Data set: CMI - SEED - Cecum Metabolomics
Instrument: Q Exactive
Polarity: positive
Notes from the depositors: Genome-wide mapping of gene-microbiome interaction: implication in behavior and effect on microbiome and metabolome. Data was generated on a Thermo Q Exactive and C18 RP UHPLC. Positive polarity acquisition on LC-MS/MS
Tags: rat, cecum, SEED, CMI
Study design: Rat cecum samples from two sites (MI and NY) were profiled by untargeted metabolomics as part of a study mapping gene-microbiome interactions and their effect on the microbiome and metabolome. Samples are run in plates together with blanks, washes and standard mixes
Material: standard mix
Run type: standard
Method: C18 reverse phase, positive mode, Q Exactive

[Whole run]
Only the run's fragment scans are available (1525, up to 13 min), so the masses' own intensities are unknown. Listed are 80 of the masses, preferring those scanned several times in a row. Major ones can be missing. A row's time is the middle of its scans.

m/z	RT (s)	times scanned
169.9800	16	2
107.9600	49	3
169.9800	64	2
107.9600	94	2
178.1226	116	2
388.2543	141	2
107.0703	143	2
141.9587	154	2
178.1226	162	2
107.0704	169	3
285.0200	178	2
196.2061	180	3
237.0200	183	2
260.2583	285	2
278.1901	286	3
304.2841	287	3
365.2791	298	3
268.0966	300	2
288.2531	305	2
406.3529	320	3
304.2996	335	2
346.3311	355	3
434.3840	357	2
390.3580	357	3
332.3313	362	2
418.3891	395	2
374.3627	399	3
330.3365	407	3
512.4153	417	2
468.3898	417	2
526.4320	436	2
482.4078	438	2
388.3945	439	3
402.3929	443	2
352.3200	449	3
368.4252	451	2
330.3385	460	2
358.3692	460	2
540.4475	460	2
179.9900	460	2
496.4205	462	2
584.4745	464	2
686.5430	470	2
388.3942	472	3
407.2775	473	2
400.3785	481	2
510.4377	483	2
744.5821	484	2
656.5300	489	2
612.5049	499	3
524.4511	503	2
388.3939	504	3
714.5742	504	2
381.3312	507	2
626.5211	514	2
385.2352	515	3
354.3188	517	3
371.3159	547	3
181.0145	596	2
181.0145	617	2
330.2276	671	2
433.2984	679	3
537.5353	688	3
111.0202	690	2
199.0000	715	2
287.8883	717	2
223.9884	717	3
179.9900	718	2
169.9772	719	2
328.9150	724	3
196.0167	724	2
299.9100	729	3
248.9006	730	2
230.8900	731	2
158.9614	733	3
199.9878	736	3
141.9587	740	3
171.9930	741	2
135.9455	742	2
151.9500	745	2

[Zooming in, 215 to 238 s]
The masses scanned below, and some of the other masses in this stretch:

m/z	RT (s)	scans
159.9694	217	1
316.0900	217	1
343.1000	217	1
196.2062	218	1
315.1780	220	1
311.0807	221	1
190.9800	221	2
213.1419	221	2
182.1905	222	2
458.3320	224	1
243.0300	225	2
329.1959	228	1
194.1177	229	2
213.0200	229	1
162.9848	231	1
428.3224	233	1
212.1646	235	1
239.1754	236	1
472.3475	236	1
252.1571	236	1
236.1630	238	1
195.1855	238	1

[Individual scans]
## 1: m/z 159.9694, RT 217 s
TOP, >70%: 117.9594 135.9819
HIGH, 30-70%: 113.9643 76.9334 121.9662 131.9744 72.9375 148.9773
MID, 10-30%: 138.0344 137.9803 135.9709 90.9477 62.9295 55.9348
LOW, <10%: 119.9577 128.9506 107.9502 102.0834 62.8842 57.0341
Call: Reads as inorganic or metal-containing ion.

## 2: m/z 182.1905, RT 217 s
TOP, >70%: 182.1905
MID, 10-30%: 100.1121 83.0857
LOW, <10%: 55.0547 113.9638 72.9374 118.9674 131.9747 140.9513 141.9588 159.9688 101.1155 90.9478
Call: Ion formula C12H24N+; adduct and structure open. Class: Organonitrogen compounds.
Peaks:
- m/z 55.0547 C4H7+
- m/z 83.0857 C6H11+
- m/z 100.1121 C6H14N+
- m/z 182.1905 precursor

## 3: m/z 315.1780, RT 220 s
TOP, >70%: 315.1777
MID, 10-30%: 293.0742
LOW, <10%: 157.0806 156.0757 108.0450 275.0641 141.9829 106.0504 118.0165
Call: Small ions: 108.0450 C6H6NO+, 106.0504 C3H8NO3+.

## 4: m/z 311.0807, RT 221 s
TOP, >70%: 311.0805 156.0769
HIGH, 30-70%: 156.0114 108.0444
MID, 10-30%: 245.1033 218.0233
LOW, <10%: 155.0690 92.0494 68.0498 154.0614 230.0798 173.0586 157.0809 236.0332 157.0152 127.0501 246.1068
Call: Putatively Sulfadimethoxine (C12H14N4O4S, [M+H]+): COc1nc(NS(=O)(=O)c2ccc(N)cc2)cc(OC)n1 The spectrum does not separate it from Sulfadoxine (COc1ncnc(NS(=O)(=O)c2ccc(N)cc2)c1OC). Belongs to Benzene and substituted derivatives.
Peaks:
- m/z 92.0494 C6H6N+
- m/z 108.0444 C6H6NO+
- m/z 127.0501 C5H7N2O2+
- m/z 154.0614 C6H8N3O2+
- m/z 156.0114 C6H6NO2S+
- m/z 156.0769 C6H10N3O2+
- m/z 218.0233 C6H8N3O4S+
- m/z 245.1033 C12H13N4O2+
- m/z 311.0805 precursor

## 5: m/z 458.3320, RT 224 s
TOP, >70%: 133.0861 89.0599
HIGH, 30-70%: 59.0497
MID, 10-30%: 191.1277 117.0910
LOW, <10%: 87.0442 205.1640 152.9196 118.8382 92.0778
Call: Likely formula C21H44O9 ([M+NH4]+, ion C21H48NO9+). Class: Organooxygen compounds.
Possible structures for C21H44O9 [M+NH4]+ (probability):
- CC(CO)OCC(C)OCC(C)OCC(C)OCC(C)OCCOCCOCCO (in silico) (9%)
- CC(O)COC(C)COC(C)COC(C)COC(C)COCCOCCOCCO (in silico) (4%)
- other (87%)
Peaks:
- m/z 59.0497 C3H7O+
- m/z 87.0442 C4H7O2+
- m/z 89.0599 C4H9O2+
- m/z 117.0910 C6H13O2+
- m/z 133.0861 C6H13O3+
- m/z 191.1277 C9H19O4+

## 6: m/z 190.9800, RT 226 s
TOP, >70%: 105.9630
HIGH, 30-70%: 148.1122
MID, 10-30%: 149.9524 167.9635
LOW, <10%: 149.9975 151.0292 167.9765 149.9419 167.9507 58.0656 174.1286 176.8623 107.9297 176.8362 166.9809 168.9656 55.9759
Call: Reads as inorganic or metal-containing ion.

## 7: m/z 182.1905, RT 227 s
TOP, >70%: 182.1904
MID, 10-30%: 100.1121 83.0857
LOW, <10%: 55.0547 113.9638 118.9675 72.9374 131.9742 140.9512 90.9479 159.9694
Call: Ion formula C12H24N+; adduct and structure open. Class: Organonitrogen compounds.
Peaks:
- m/z 55.0547 C4H7+
- m/z 83.0857 C6H11+
- m/z 100.1121 C6H14N+
- m/z 182.1904 precursor

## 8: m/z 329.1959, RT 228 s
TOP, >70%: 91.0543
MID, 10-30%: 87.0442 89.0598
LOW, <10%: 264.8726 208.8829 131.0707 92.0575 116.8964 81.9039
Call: [M+H]+ of C17H28O6; best candidate, uncertain: OCCOCCOCCOCCOCCOCc1ccccc1.
Possible structures for C17H28O6 [M+H]+ (probability):
- OCCOCCOCCOCCOCCOCc1ccccc1 (61%)
- other (39%)
Peaks:
- m/z 87.0442 C4H7O2+
- m/z 89.0598 C4H9O2+
- m/z 91.0543 C7H7+

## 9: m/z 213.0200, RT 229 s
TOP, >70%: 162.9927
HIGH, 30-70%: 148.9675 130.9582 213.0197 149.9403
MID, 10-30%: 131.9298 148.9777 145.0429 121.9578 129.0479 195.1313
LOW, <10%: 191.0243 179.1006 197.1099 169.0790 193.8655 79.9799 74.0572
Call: Reads as inorganic or metal-containing ion.

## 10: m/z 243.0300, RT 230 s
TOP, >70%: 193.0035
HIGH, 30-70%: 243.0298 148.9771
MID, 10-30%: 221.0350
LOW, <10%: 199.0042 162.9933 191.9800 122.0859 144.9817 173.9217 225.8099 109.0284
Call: Reads as metal adduct ion.

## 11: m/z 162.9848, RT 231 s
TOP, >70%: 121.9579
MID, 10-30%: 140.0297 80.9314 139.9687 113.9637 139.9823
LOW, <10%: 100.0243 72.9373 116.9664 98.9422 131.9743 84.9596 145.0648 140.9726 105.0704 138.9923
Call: Reads as inorganic or metal-containing ion.

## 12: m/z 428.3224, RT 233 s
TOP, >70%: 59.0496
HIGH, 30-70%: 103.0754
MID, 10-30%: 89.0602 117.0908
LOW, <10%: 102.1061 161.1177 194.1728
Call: Likely formula C20H42O8 ([M+NH4]+, ion C20H46NO8+). Class: Organooxygen compounds.
Possible structures for C20H42O8 [M+NH4]+ (probability):
- CC(O)COC(C)COC(C)COC(C)COC(C)COC(C)COCCO (in silico) (13%)
- CC(CO)OCC(C)OCC(C)OCC(C)OCC(C)OCC(C)OCCO (in silico) (4%)
- other (83%)
Peaks:
- m/z 59.0496 C3H7O+
- m/z 89.0602 C4H9O2+
- m/z 103.0754 C5H11O2+
- m/z 117.0908 C6H13O2+
- m/z 161.1177 C8H17O3+

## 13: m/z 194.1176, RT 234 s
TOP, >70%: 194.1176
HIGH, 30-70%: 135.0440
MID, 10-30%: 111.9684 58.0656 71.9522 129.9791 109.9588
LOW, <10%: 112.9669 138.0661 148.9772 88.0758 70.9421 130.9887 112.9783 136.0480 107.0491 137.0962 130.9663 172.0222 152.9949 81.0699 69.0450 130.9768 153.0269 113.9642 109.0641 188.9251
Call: Likely formula C11H16NO2 ([M]+, ion C11H16NO2+).

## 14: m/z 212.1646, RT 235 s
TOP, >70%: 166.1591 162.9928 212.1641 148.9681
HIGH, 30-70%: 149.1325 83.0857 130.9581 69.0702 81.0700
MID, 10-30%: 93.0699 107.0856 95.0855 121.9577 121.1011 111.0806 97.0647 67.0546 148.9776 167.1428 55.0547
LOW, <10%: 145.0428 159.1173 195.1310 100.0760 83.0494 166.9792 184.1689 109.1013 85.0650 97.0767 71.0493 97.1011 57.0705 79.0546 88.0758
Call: Ion formula C12H22NO2+; adduct and structure open.
Peaks:
- m/z 55.0547 C4H7+
- m/z 67.0546 C5H7+
- m/z 69.0702 C5H9+
- m/z 81.0700 C6H9+
- m/z 83.0494 C5H7O+
- m/z 83.0857 C6H11+
- m/z 93.0699 C7H9+
- m/z 95.0855 C7H11+
- m/z 97.0647 C6H9O+
- m/z 100.0760 C5H10NO+
- m/z 107.0856 C8H11+
- m/z 109.1013 C8H13+
- m/z 111.0806 C7H11O+
- m/z 121.1011 C9H13+
- m/z 149.1325 C11H17+
- m/z 159.1173 C12H15+
- m/z 166.1591 C11H20N+
- m/z 167.1428 C11H19O+
- m/z 184.1689 C11H22NO+
- m/z 212.1641 precursor

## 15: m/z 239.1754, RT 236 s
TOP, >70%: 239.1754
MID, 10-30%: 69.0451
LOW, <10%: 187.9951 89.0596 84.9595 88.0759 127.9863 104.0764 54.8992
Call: Likely formula C13H22N2O2 ([M+H]+, ion C13H23N2O2+).
Possible structures for C13H22N2O2 [M+H]+ (probability):
- 10-imidazol-1-yldecanoic acid, O=C(O)CCCCCCCCCn1ccnc1 (48%)
- 8-imidazol-1-yl-8-methylnonanoic acid, CC(C)(CCCCCCC(=O)O)n1ccnc1 (5%)
- other (47%)
Peaks:
- m/z 69.0451 C3H5N2+
- m/z 239.1754 precursor

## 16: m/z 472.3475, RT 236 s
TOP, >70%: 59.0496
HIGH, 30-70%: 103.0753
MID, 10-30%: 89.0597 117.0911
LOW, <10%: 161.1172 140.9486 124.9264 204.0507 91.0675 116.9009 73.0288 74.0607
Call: Small ions: 161.1172 C8H17O3+, 117.0911 C6H13O2+, 103.0753 C5H11O2+, 89.0597 C4H9O2+, 73.0288 C3H5O2+, 59.0496 C3H7O+. Often a marker: 89.0597 (polyethylene glycol unit); isomers are possible.

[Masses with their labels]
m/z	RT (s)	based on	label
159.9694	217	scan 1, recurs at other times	probably an inorganic or metal-containing ion (perhaps background, or a peak's tail)
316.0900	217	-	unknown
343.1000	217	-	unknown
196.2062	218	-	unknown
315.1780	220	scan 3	unknown
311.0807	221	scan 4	putatively Sulfadimethoxine or an isomer, C12H14N4O4S [M+H]+, often an added standard
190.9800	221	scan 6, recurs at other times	probably an inorganic or metal-containing ion (perhaps background, or a peak's tail)
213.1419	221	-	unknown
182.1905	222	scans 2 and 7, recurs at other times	C12H24N+ (perhaps background, or a peak's tail)
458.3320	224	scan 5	probably C21H44O9 [M+NH4]+
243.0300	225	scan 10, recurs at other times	probably a metal adduct ion (perhaps background, or a peak's tail)
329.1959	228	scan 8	tentatively OCCOCCOCCOCCOCCOCc1ccccc1, C17H28O6 [M+H]+, usually a lab contaminant
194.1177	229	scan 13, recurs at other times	probably C11H16NO2 [M]+ (perhaps background, or a peak's tail)
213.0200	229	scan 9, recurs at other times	probably an inorganic or metal-containing ion (perhaps background, or a peak's tail)
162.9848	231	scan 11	probably an inorganic or metal-containing ion
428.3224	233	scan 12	probably C20H42O8 [M+NH4]+
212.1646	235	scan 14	C12H22NO2+
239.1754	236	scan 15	probably C13H22N2O2 [M+H]+
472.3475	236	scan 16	unknown
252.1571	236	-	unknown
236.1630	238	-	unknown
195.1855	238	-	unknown